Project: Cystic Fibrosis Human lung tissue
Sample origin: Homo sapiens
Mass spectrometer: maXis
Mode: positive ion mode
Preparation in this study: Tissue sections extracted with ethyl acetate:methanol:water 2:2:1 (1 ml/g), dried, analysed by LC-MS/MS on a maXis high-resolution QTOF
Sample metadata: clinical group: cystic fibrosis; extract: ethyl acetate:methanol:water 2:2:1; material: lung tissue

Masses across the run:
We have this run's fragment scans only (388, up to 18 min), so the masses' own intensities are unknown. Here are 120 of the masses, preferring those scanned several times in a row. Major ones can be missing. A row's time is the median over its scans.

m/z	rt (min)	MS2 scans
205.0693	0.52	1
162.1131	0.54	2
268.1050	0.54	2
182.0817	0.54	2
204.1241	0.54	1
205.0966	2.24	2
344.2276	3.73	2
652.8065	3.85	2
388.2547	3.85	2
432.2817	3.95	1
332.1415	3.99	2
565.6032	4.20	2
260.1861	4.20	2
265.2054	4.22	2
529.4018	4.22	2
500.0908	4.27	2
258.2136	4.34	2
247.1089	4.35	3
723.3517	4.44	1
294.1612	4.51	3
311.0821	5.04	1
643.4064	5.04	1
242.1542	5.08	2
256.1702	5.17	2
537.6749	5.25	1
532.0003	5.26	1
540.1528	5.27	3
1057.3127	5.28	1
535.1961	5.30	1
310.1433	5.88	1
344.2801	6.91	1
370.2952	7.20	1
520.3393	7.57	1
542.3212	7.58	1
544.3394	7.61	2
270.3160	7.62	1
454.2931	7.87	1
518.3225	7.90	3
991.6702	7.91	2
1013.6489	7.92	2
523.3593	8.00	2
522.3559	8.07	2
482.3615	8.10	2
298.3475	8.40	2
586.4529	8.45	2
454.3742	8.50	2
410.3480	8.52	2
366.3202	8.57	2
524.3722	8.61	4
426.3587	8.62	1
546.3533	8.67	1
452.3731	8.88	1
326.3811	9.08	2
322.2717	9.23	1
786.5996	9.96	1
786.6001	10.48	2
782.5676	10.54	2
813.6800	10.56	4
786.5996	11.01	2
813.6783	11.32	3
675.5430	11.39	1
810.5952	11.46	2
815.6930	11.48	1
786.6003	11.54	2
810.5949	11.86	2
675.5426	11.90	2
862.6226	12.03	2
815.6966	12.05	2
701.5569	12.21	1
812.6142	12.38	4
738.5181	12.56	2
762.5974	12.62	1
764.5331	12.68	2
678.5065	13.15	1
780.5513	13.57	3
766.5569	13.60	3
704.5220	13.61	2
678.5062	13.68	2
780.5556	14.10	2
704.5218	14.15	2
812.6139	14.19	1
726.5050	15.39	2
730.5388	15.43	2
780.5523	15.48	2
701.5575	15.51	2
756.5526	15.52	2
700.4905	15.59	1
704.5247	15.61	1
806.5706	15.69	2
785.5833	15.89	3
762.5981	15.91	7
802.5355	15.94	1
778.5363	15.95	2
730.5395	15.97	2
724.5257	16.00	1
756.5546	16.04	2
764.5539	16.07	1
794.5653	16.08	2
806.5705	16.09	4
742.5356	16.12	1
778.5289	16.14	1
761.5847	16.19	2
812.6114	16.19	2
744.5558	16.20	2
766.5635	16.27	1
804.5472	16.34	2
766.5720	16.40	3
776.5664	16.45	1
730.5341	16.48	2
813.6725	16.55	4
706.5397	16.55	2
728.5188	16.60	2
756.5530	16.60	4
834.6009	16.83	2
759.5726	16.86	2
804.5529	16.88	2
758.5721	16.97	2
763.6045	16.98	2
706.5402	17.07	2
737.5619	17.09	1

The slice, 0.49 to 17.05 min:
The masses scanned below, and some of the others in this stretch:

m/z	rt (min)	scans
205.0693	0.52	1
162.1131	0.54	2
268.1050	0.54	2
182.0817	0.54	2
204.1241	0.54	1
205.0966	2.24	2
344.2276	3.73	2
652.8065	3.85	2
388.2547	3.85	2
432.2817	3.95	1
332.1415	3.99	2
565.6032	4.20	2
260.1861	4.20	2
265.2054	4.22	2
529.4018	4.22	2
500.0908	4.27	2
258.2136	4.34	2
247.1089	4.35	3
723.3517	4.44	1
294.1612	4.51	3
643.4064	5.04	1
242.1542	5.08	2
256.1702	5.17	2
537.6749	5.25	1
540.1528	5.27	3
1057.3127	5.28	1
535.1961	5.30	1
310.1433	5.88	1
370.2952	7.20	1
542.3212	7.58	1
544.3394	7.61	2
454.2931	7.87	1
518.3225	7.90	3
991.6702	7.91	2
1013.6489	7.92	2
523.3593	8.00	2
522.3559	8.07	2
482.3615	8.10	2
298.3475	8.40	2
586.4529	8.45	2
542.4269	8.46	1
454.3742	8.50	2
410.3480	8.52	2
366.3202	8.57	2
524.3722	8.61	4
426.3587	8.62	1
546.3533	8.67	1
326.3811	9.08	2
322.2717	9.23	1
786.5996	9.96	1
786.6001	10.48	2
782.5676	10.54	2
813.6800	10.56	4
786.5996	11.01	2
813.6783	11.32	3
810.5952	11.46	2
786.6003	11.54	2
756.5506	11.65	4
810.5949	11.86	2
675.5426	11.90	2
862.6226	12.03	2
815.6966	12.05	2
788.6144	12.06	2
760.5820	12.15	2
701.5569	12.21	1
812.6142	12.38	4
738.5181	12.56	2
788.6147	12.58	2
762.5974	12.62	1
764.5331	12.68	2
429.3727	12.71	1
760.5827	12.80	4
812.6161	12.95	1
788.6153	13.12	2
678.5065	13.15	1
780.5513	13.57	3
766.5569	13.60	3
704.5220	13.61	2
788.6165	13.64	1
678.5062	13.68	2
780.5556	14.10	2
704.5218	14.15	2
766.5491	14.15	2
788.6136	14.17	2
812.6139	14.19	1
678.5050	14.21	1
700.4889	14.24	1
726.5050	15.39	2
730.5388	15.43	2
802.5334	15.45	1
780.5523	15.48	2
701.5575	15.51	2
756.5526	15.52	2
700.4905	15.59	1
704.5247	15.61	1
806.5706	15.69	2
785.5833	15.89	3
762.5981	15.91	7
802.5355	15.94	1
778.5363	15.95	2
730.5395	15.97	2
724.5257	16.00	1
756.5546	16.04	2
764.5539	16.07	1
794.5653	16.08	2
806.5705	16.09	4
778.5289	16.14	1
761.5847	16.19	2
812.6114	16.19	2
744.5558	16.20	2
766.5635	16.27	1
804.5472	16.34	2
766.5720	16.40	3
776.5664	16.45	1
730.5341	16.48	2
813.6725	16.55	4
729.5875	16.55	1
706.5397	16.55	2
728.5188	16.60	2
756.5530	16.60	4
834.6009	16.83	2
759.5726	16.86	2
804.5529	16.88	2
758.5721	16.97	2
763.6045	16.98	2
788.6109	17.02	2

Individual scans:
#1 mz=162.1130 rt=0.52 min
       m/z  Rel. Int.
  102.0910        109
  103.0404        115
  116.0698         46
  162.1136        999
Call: Ion formula C7H16NO3+; adduct and structure open. Class: Organonitrogen compounds.
Assigned peaks:
162.1136 C7H16NO3+ (precursor)
116.0698 C5H10NO2+
103.0404 C4H7O3+
102.0910 C5H12NO+

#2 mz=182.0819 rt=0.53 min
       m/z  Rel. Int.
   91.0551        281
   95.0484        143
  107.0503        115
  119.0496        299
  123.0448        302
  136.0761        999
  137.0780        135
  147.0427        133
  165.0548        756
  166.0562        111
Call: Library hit: Tyrosine; C9H11NO3; [M+H]+; NC(Cc1ccc(O)cc1)C(=O)O.
Assigned peaks:
165.0548 C9H9O3+
147.0427 C9H7O2+
136.0761 C8H10NO+
123.0448 C7H7O2+
119.0496 C8H7O+
107.0503 C7H7O+
95.0484 C6H7O+
91.0551 C7H7+

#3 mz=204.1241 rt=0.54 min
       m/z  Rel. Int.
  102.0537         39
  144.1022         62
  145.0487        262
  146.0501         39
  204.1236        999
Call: Ion formula C9H18NO4+; adduct and structure open.
Assigned peaks:
204.1236 C9H18NO4+ (precursor)
145.0487 C6H9O4+
144.1022 C7H14NO2+
102.0537 C4H8NO2+

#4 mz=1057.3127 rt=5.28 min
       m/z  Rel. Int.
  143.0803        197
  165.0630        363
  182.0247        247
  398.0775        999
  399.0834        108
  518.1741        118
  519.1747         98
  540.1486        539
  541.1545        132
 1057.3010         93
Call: Ion formula C46H54N10NaO14S2+; adduct and structure open.

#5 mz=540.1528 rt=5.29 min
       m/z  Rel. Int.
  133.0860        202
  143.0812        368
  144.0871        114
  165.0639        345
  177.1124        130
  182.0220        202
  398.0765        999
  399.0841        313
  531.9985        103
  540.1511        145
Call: [M+Na]+ of C23H27N5O7S. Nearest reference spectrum piperacillin, O=C(NC1C(=O)N2C1SC(C)(C)C2C(=O)O)C(NC(=O)N1CCN(CC)C(=O)C1=O)c1ccccc1; the fit is partial, so an isomer is as likely.
Assigned peaks:
540.1511 C23H27N5NaO7S+ (precursor)
165.0639 C6H10N2NaO2+
143.0812 C6H11N2O2+

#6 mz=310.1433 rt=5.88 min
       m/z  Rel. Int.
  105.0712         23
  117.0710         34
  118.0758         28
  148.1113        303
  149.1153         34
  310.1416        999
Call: [M+H]+ of C17H18F3NO: Fluoxetine, CNCCC(Oc1ccc(C(F)(F)F)cc1)c1ccccc1.
Possible structures for C17H18F3NO [M+H]+ (probability):
Fluoxetine, CNCCC(Oc1ccc(C(F)(F)F)cc1)c1ccccc1 (0.91)
not listed (0.09)
Assigned peaks:
310.1416 C17H19F3NO+ (precursor)
148.1113 C10H14N+ from *C(CCNC)c1ccccc1

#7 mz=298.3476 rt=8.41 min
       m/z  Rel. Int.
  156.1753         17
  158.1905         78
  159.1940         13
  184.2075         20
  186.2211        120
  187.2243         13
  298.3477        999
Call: Ion formula C20H44N+; adduct and structure open.
Assigned peaks:
298.3477 C20H44N+ (precursor)
186.2211 C12H28N+
184.2075 C12H26N+
158.1905 C10H24N+
156.1753 C10H22N+

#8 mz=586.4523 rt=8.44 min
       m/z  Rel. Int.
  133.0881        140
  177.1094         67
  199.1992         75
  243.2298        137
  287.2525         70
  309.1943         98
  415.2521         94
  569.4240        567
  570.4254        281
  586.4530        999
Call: Ion formula C29H64NO10+; adduct and structure open.
Assigned peaks:
586.4530 C29H64NO10+ (precursor)
569.4240 C29H61O10+
415.2521 C18H39O10+
243.2298 C15H31O2+

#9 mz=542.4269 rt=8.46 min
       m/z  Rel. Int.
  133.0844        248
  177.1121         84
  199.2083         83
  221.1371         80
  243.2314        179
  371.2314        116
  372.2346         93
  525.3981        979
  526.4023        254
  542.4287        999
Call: C27H60NO9+; most likely C27H56O9 as [M+NH4]+. No structure assigned.
Possible structures for C27H56O9 [M+NH4]+ (probability):
CCCCCCCCCCCOCCOCCOCCOCCOCCOCCOCCOCCO (0.44)
CC(C)CCCCCCCCOCCOCCOCCOCCOCCOCCOCCOCCO (in silico) (0.03)
not listed (0.53)
Assigned peaks:
542.4287 C27H60NO9+ (precursor)
525.3981 C27H57O9+
243.2314 C15H31O2+
221.1371 C10H21O5+
177.1121 C8H17O4+

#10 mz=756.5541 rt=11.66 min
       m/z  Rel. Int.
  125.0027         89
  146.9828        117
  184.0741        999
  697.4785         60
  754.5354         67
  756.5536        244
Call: C42H79NO8P+; most likely C42H78NO8P as [M+H]+. No structure assigned.
Assigned peaks:
756.5536 C42H79NO8P+ (precursor)
697.4785 C39H70O8P+
146.9828 C4H4O4P+

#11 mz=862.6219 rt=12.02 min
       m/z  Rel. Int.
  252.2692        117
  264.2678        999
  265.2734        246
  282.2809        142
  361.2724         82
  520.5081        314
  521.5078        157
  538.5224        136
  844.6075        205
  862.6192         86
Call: [M+H]+ of Hex2Cer 18:1;O2/16:0, C46H87NO13; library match, given at the level the spectrum supports. Double-bond positions are not determined.
Assigned peaks:
862.6192 C46H88NO13+ (precursor)
538.5224 C34H68NO3+
520.5081 C34H66NO2+
282.2809 C18H36NO+
264.2678 C18H34N+
252.2692 C17H34N+

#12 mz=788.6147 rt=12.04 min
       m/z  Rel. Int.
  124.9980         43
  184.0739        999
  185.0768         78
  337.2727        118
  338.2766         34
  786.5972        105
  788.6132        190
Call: PC 36:1, C44H86NO8P, [M+H]+; phosphatidylcholine by its class-specific fragments.
Assigned peaks:
788.6132 C44H87NO8P+ (precursor)
337.2727 C21H37O3+

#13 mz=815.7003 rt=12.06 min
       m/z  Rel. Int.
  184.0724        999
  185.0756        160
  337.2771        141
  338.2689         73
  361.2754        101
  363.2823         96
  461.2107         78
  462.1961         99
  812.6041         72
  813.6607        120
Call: sphingomyelin; SM 42:1;O2; C47H95N2O6P; [M+H]+. Sum composition; the individual chains are not resolved.
Assigned peaks:
338.2689 C20H36NO3+

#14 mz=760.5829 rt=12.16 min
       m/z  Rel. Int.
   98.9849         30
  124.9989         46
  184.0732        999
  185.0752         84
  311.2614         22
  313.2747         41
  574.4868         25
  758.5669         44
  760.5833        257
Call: Lipid: PC 34:1 (C42H82NO8P, [M+H]+).
Assigned peaks:
760.5833 C42H83NO8P+ (precursor)
313.2747 C19H37O3+

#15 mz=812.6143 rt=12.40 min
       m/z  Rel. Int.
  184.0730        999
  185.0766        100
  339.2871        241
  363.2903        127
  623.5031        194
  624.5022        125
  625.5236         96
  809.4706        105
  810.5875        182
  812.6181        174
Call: Level 3: PC 38:3 | C46H86NO8P | [M+H]+. Sum composition; the individual chains are not resolved.
Assigned peaks:
812.6181 C46H87NO8P+ (precursor)
624.5022 C33H71NO7P+
623.5031 C34H72O7P+
363.2903 C23H39O3+
339.2871 C21H39O3+

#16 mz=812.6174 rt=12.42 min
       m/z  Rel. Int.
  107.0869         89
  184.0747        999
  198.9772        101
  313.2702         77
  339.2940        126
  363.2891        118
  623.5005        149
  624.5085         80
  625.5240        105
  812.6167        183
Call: Fragments are those of a phosphatidylcholine. Mass fits PC 38:3, C46H86NO8P, as [M+H]+. Only the total of carbons and double bonds is known.
Assigned peaks:
812.6167 C46H87NO8P+ (precursor)
624.5085 C37H71NO4P+
623.5005 C34H72O7P+
363.2891 C23H39O3+
107.0869 C8H11+

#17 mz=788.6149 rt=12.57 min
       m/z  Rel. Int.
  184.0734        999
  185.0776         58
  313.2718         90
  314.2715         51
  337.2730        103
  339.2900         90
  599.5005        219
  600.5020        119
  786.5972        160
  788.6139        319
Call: phosphatidylcholine; PC 36:1; C44H86NO8P; [M+H]+. Sum composition; the individual chains are not resolved.
Assigned peaks:
788.6139 C44H87NO8P+ (precursor)
339.2900 C21H39O3+
337.2730 C21H37O3+
314.2715 C18H36NO3+
313.2718 C19H37O3+

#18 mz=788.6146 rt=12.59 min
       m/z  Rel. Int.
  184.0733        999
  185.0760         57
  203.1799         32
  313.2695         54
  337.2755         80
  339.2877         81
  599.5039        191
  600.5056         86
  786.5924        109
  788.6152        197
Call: [M+H]+ of PC 36:1, C44H86NO8P (rule-based lipid annotation).
Assigned peaks:
788.6152 C44H87NO8P+ (precursor)
339.2877 C21H39O3+
337.2755 C21H37O3+

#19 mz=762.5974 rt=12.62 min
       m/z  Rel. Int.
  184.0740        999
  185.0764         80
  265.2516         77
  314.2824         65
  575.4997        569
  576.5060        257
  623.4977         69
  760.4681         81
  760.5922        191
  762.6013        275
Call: Tentative composition C42H83NO8P+. The selected precursor is its M+2 isotope peak.

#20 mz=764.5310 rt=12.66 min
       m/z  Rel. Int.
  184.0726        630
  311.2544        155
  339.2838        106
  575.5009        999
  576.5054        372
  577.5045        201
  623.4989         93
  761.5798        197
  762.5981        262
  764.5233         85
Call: Tentative composition C43H75NO8P+. A better scan would help confirm this.

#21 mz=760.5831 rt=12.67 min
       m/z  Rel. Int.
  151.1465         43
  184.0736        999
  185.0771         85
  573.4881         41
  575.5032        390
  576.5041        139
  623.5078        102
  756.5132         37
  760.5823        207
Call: Fragments are those of a phosphatidylcholine. Mass fits PC 34:1, C42H82NO8P, as [M+H]+. Only the total of carbons and double bonds is known.
Assigned peaks:
760.5823 C42H83NO8P+ (precursor)
623.5078 C41H67O4+
575.5032 C37H67O4+

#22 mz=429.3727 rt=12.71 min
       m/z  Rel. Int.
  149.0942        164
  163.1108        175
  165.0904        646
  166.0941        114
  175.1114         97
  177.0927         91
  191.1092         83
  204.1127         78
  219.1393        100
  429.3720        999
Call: Ion formula C29H49O2+; adduct and structure open.
Possible structures for C29H48O2 [M+H]+ (probability):
Cc1c(C)c2c(c(C)c1O)CCC(C)(C=CCC(C)CCCC(C)CCCC(C)C)O2 (0.26)
not listed (0.74)
Assigned peaks:
429.3720 C29H49O2+ (precursor)
219.1393 C14H19O2+
177.0927 C11H13O2+
175.1114 C12H15O+
165.0904 C10H13O2+
163.1108 C11H15O+

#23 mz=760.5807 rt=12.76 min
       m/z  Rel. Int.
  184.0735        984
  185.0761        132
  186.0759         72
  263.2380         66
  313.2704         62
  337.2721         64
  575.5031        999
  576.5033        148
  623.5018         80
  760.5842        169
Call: C42H83NO8P+; most likely C42H82NO8P as [M+H]+. No structure assigned. A better scan would help confirm this.
Assigned peaks:
760.5842 C42H83NO8P+ (precursor)
575.5031 C37H67O4+
337.2721 C21H37O3+
263.2380 C18H31O+

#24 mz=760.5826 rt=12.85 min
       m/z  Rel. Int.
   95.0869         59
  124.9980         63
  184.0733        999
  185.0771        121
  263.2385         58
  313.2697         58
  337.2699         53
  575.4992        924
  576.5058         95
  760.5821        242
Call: PC 34:1, C42H82NO8P, [M+H]+; phosphatidylcholine by its class-specific fragments.
Assigned peaks:
760.5821 C42H83NO8P+ (precursor)
575.4992 C37H67O4+
263.2385 C18H31O+
95.0869 C7H11+

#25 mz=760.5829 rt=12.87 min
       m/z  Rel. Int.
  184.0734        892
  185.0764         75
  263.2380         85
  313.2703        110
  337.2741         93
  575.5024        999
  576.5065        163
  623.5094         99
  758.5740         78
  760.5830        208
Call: PC 34:1, C42H82NO8P, [M+H]+; phosphatidylcholine by its class-specific fragments. Sum composition; the individual chains are not resolved.
Assigned peaks:
760.5830 C42H83NO8P+ (precursor)
623.5094 C41H67O4+
575.5024 C37H67O4+
337.2741 C21H37O3+
263.2380 C18H31O+

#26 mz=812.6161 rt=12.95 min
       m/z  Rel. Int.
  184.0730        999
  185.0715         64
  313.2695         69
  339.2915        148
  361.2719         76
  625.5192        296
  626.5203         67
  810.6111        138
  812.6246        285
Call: phosphatidylcholine; PC 38:3; C46H86NO8P; [M+H]+. Sum composition; the individual chains are not resolved.
Assigned peaks:
812.6246 C46H87NO8P+ (precursor)
625.5192 C34H74O7P+
361.2719 C23H37O3+
339.2915 C21H39O3+

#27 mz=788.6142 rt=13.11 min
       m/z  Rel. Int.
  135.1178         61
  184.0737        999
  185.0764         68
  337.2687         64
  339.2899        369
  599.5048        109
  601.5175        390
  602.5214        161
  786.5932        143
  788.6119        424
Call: Fragments are those of a phosphatidylcholine. Mass fits PC 36:1, C44H86NO8P, as [M+H]+.
Assigned peaks:
788.6119 C44H87NO8P+ (precursor)
339.2899 C21H39O3+
135.1178 C10H15+

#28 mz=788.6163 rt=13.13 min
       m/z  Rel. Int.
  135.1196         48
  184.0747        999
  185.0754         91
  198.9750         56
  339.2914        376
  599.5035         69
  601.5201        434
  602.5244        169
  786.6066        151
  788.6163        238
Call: Fragments are those of a phosphatidylcholine. Mass fits PC 36:1, C44H86NO8P, as [M+H]+.
Assigned peaks:
788.6163 C44H87NO8P+ (precursor)
339.2914 C21H39O3+

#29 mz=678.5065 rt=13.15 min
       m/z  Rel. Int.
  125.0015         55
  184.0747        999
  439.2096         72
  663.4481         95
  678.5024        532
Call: C36H73NO8P+; most likely C36H72NO8P as [M+H]+. No structure assigned.

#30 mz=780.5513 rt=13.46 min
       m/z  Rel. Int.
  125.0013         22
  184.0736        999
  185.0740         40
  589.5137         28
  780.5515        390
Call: Fragments are those of a phosphatidylcholine. Mass fits PC 36:5, C44H78NO8P, as [M+H]+.

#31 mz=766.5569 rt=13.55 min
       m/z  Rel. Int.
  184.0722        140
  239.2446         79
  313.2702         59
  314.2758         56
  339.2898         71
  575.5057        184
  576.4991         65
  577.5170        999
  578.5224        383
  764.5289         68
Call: Ion formula C40H81NO10P+; adduct and structure open.
Assigned peaks:
577.5170 C37H69O4+
575.5057 C37H67O4+
339.2898 C21H39O3+

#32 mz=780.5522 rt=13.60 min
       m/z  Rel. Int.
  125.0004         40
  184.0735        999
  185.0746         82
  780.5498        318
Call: [M+H]+ of PC 36:5, C44H78NO8P (rule-based lipid annotation). Sum composition; the individual chains are not resolved.

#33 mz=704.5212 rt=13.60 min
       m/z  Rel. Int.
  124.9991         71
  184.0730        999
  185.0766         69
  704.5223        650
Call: C38H75NO8P+; most likely C38H74NO8P as [M+H]+. No structure assigned. Class: Glycerophospholipids.

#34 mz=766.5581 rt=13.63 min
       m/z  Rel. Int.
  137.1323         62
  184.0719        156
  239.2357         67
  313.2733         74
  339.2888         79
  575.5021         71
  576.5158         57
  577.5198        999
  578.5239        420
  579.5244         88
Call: Ion formula C40H81NO10P+; adduct and structure open.
Assigned peaks:
577.5198 C37H69O4+
575.5021 C37H67O4+
339.2888 C21H39O3+
313.2733 C19H37O3+
239.2357 C16H31O+
137.1323 C10H17+

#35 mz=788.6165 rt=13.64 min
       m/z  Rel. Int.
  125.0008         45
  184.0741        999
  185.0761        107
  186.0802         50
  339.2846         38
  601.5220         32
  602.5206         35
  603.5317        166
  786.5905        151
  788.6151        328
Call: [M+H]+ of PC 36:1, C44H86NO8P (rule-based lipid annotation).
Assigned peaks:
788.6151 C44H87NO8P+ (precursor)
603.5317 C39H71O4+

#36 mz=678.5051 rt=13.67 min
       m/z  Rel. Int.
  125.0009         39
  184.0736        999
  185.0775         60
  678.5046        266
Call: C36H73NO8P+; most likely C36H72NO8P as [M+H]+. No structure assigned. Class: Glycerophospholipids.

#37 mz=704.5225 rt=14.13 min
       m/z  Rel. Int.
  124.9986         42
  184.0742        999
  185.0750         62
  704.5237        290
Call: C38H75NO8P+; most likely C38H74NO8P as [M+H]+. No structure assigned. Class: Glycerophospholipids.

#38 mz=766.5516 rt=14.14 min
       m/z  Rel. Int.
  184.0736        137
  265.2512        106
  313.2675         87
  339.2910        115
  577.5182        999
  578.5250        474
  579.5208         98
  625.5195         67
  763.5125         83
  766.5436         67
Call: Ion formula C40H81NO10P+; adduct and structure open.
Assigned peaks:
625.5195 C34H74O7P+
578.5250 C33H73NO4P+
577.5182 C37H69O4+
339.2910 C21H39O3+
265.2512 C18H33O+

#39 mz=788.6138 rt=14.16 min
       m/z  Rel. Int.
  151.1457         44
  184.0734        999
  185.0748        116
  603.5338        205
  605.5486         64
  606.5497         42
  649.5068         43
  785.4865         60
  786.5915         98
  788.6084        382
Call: Fragments are those of a phosphatidylcholine. Mass fits PC 36:1, C44H86NO8P, as [M+H]+. Sum composition; the individual chains are not resolved.
Assigned peaks:
788.6084 C44H87NO8P+ (precursor)
605.5486 C39H73O4+
603.5338 C39H71O4+

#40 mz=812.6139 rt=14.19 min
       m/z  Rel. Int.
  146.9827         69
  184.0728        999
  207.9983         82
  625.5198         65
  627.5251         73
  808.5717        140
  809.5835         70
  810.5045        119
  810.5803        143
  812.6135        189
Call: Lipid PC 38:3 (C46H86NO8P, [M+H]+); chains and positions are not fixed.
Assigned peaks:
812.6135 C46H87NO8P+ (precursor)
625.5198 C34H74O7P+

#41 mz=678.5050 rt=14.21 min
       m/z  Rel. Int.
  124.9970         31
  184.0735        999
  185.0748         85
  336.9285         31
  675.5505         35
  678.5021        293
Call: phosphatidylcholine; PC 28:0; C36H72NO8P; [M+H]+. Sum composition; the individual chains are not resolved.

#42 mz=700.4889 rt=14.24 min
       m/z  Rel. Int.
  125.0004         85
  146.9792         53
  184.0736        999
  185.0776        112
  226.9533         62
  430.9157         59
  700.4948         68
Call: Appears at about the same time as scan 41, and the two masses fit one molecule, C36H72NO8P, as [M+H]+ there and [M+Na]+ here. From this scan alone: C38H71NO8P+; most likely C38H70NO8P as [M+H]+. No structure assigned.

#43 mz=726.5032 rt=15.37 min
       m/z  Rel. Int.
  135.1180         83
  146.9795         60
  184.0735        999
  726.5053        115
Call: Tentatively the lipid PC 32:4 (C40H72NO8P, [M+H]+).
Assigned peaks:
726.5053 C40H73NO8P+ (precursor)
135.1180 C10H15+

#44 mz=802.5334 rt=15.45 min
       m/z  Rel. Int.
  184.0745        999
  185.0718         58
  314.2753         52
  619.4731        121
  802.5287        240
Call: Ion formula C44H78NNaO8P+; adduct and structure open. This ion alone may not settle the call.

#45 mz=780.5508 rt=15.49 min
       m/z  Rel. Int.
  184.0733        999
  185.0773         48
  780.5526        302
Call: Lipid: PC 36:5 (C44H78NO8P, [M+H]+). Only the total of carbons and double bonds is known.

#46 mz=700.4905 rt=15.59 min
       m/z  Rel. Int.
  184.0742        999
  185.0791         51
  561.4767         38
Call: Likely the lipid PC 30:3 (C38H70NO8P, [M+H]+).

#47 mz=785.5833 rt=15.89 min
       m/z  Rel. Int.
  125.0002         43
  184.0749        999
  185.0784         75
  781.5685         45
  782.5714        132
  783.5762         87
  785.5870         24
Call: Tentative composition C43H82N2O8P+.

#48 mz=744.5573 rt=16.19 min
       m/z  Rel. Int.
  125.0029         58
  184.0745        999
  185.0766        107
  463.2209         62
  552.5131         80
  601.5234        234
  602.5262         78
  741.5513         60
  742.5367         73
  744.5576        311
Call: Ion formula C41H79NO8P+; adduct and structure open.
Assigned peaks:
744.5576 C41H79NO8P+ (precursor)
601.5234 C39H69O4+
552.5131 C38H66NO+

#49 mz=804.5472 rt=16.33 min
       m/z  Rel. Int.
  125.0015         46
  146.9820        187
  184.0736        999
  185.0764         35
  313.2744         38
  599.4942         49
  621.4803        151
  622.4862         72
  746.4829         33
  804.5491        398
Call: Ion formula C44H80NNaO8P+; adduct and structure open.
Assigned peaks:
804.5491 C44H80NNaO8P+ (precursor)
146.9820 C2H5NaO4P+

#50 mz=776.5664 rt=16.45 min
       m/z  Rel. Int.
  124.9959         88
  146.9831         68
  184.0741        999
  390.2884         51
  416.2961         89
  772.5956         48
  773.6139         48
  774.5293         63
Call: C45H79NO7P+; most likely C45H78NO7P as [M+H]+. No structure assigned.
Assigned peaks:
146.9831 C4H4O4P+

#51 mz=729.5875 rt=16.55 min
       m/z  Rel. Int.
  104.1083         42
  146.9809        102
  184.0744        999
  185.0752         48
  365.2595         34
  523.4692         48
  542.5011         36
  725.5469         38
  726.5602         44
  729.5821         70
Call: Lipid SM 36:2;O2 (C41H81N2O6P, [M+H]+); chains and positions are not fixed.
Assigned peaks:
104.1083 C5H14NO+

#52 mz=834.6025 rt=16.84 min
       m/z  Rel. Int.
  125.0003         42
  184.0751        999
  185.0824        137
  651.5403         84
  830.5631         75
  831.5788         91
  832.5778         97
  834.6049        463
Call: Fragments are those of a phosphatidylcholine. Mass fits PC 40:6, C48H84NO8P, as [M+H]+.
Assigned peaks:
834.6049 C48H85NO8P+ (precursor)
651.5403 C43H71O4+

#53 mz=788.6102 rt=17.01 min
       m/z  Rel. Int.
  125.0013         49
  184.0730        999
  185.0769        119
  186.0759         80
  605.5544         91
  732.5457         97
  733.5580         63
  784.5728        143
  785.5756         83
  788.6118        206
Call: Tentative composition C44H85NO8P+. The selected precursor is its M+2 isotope peak.

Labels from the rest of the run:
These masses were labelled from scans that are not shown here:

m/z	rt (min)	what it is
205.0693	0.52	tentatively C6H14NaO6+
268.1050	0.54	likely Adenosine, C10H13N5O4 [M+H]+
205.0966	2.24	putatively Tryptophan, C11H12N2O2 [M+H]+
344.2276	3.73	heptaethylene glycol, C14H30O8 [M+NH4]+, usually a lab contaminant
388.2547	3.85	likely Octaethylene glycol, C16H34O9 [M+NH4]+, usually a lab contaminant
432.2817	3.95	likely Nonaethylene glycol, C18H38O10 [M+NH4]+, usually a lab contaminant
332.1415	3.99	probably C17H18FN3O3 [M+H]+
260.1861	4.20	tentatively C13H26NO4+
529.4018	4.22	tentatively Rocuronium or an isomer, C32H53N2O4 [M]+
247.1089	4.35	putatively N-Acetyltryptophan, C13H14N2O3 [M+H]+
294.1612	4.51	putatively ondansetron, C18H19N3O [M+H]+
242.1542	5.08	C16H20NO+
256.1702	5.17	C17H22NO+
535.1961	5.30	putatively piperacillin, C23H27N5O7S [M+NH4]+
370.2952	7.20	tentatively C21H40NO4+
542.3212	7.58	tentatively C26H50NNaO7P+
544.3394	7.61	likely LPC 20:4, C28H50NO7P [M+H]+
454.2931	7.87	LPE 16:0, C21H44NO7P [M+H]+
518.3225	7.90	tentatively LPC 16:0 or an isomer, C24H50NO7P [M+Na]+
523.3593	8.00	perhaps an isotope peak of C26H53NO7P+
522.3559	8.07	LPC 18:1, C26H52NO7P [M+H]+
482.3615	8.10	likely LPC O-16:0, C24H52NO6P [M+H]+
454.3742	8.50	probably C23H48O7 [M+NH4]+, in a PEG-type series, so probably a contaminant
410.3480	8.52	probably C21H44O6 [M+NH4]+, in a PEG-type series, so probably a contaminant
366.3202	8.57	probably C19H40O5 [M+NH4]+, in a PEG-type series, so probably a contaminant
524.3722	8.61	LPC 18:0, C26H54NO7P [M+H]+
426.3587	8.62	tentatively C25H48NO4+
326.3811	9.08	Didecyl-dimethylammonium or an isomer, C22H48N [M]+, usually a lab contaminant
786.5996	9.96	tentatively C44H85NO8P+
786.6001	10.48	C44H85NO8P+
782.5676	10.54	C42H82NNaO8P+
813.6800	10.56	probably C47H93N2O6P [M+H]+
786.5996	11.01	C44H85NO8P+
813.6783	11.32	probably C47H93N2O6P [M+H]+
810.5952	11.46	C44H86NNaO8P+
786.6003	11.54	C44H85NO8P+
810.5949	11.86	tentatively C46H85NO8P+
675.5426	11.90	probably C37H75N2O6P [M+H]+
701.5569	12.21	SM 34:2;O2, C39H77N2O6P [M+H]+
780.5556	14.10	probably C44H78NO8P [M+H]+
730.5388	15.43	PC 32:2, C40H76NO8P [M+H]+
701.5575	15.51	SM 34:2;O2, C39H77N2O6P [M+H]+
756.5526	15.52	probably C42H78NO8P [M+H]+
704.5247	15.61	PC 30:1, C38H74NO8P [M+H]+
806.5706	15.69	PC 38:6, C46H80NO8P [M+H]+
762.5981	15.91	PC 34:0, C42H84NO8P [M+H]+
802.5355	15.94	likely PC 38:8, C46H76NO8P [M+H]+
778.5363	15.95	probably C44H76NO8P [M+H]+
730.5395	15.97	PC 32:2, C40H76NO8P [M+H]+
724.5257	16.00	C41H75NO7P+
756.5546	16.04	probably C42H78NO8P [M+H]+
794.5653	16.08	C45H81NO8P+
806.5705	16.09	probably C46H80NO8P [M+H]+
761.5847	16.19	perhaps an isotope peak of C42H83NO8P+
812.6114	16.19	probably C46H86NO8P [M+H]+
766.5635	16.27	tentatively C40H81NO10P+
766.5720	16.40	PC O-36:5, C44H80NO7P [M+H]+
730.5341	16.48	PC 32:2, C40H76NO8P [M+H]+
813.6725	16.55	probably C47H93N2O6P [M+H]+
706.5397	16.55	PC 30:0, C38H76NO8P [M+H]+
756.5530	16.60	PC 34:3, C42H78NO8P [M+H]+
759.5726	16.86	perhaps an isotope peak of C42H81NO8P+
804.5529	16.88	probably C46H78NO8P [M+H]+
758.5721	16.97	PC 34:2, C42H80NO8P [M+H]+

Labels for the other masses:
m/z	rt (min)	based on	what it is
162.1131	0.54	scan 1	C7H16NO3+
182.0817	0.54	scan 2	putatively Tyrosine, C9H11NO3 [M+H]+
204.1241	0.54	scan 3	C9H18NO4+
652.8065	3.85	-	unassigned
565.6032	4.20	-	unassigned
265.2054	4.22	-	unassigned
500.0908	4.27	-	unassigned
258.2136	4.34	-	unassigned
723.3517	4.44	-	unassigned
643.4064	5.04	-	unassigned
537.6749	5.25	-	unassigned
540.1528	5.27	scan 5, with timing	probably [M+Na]+ of the molecule that gives 535.1961 (putatively piperacillin)
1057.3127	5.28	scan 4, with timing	probably [2M+Na]+ of the molecule that gives 535.1961 (putatively piperacillin)
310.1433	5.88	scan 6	Fluoxetine, C17H18F3NO [M+H]+
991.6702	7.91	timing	probably [2M+H]+ of the molecule that gives 518.3225 (tentatively LPC 16:0 or an isomer)
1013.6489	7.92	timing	probably [2M+Na]+ of the molecule that gives 518.3225 (tentatively LPC 16:0 or an isomer)
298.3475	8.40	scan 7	C20H44N+
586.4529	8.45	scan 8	C29H64NO10+, in a PEG-type series, so probably a contaminant
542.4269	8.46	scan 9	probably C27H56O9 [M+NH4]+, in a PEG-type series, so probably a contaminant
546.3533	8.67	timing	probably [M+Na]+ of the molecule that gives 524.3722 (LPC 18:0)
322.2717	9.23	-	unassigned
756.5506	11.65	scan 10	probably C42H78NO8P [M+H]+
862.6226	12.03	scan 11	putatively Hex2Cer 18:1;O2/16:0, C46H87NO13 [M+H]+
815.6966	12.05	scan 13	SM 42:1;O2, C47H95N2O6P [M+H]+
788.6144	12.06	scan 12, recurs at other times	PC 36:1, C44H86NO8P [M+H]+ (perhaps background, or a peak's tail)
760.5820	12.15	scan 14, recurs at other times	PC 34:1, C42H82NO8P [M+H]+ (perhaps background, or a peak's tail)
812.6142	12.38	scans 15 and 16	PC 38:3, C46H86NO8P [M+H]+
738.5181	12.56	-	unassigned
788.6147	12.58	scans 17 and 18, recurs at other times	PC 36:1, C44H86NO8P [M+H]+ (perhaps background, or a peak's tail)
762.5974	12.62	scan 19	perhaps an isotope peak of C42H83NO8P+
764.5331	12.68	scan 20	tentatively C43H75NO8P+
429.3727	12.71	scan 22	C29H49O2+
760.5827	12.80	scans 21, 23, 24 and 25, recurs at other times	PC 34:1, C42H82NO8P [M+H]+ (perhaps background, or a peak's tail)
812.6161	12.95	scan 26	PC 38:3, C46H86NO8P [M+H]+
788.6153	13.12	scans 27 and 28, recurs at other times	PC 36:1, C44H86NO8P [M+H]+ (perhaps background, or a peak's tail)
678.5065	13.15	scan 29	probably C36H72NO8P [M+H]+
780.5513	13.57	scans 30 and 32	PC 36:5, C44H78NO8P [M+H]+
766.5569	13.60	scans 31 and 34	C40H81NO10P+
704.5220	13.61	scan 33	probably C38H74NO8P [M+H]+
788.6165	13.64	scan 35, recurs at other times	PC 36:1, C44H86NO8P [M+H]+ (perhaps background, or a peak's tail)
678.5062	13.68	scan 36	probably C36H72NO8P [M+H]+
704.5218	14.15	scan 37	probably C38H74NO8P [M+H]+
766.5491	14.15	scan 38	C40H81NO10P+
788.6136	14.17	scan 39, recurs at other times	PC 36:1, C44H86NO8P [M+H]+ (perhaps background, or a peak's tail)
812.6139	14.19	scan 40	PC 38:3, C46H86NO8P [M+H]+
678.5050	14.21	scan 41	PC 28:0, C36H72NO8P [M+H]+
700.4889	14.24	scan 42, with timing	probably C38H70NO8P [M+H]+, though it may just be [M+Na]+ of the molecule that gives 678.5050 (PC 28:0)
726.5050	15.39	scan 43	tentatively PC 32:4, C40H72NO8P [M+H]+
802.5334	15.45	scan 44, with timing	probably [M+Na]+ of the molecule that gives 780.5523 (PC 36:5)
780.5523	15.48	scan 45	PC 36:5, C44H78NO8P [M+H]+
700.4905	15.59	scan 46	likely PC 30:3, C38H70NO8P [M+H]+
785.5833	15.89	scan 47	tentatively C43H82N2O8P+
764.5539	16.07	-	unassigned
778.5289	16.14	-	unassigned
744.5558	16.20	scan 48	C41H79NO8P+
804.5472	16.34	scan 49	C44H80NNaO8P+
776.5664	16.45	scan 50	probably C45H78NO7P [M+H]+
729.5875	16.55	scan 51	SM 36:2;O2, C41H81N2O6P [M+H]+
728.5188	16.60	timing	probably [M+Na]+ of the molecule that gives 706.5397 (PC 30:0)
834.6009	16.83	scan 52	PC 40:6, C48H84NO8P [M+H]+
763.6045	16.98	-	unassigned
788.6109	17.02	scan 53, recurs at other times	perhaps an isotope peak of C44H85NO8P+ (perhaps background, or a peak's tail)

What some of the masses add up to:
- At 5.30 min, 3 masses probably come from one molecule, putatively piperacillin (C23H27N5O7S): 535.1961 [M+NH4]+, 540.1528 [M+Na]+ and 1057.3127 [2M+Na]+.
- At 7.90 min, 3 masses probably come from one molecule, tentatively LPC 16:0 or an isomer (C24H50NO7P): 518.3225 [M+Na]+, 991.6702 [2M+H]+ and 1013.6489 [2M+Na]+.
- At 8.61 min, 2 masses probably come from one molecule, LPC 18:0 (C26H54NO7P): 524.3722 [M+H]+ and 546.3533 [M+Na]+.
- At 15.48 min, 2 masses probably come from one molecule, PC 36:5 (C44H78NO8P): 780.5523 [M+H]+ and 802.5334 [M+Na]+.
- At 16.55 min, 2 masses probably come from one molecule, PC 30:0 (C38H76NO8P): 706.5397 [M+H]+ and 728.5188 [M+Na]+.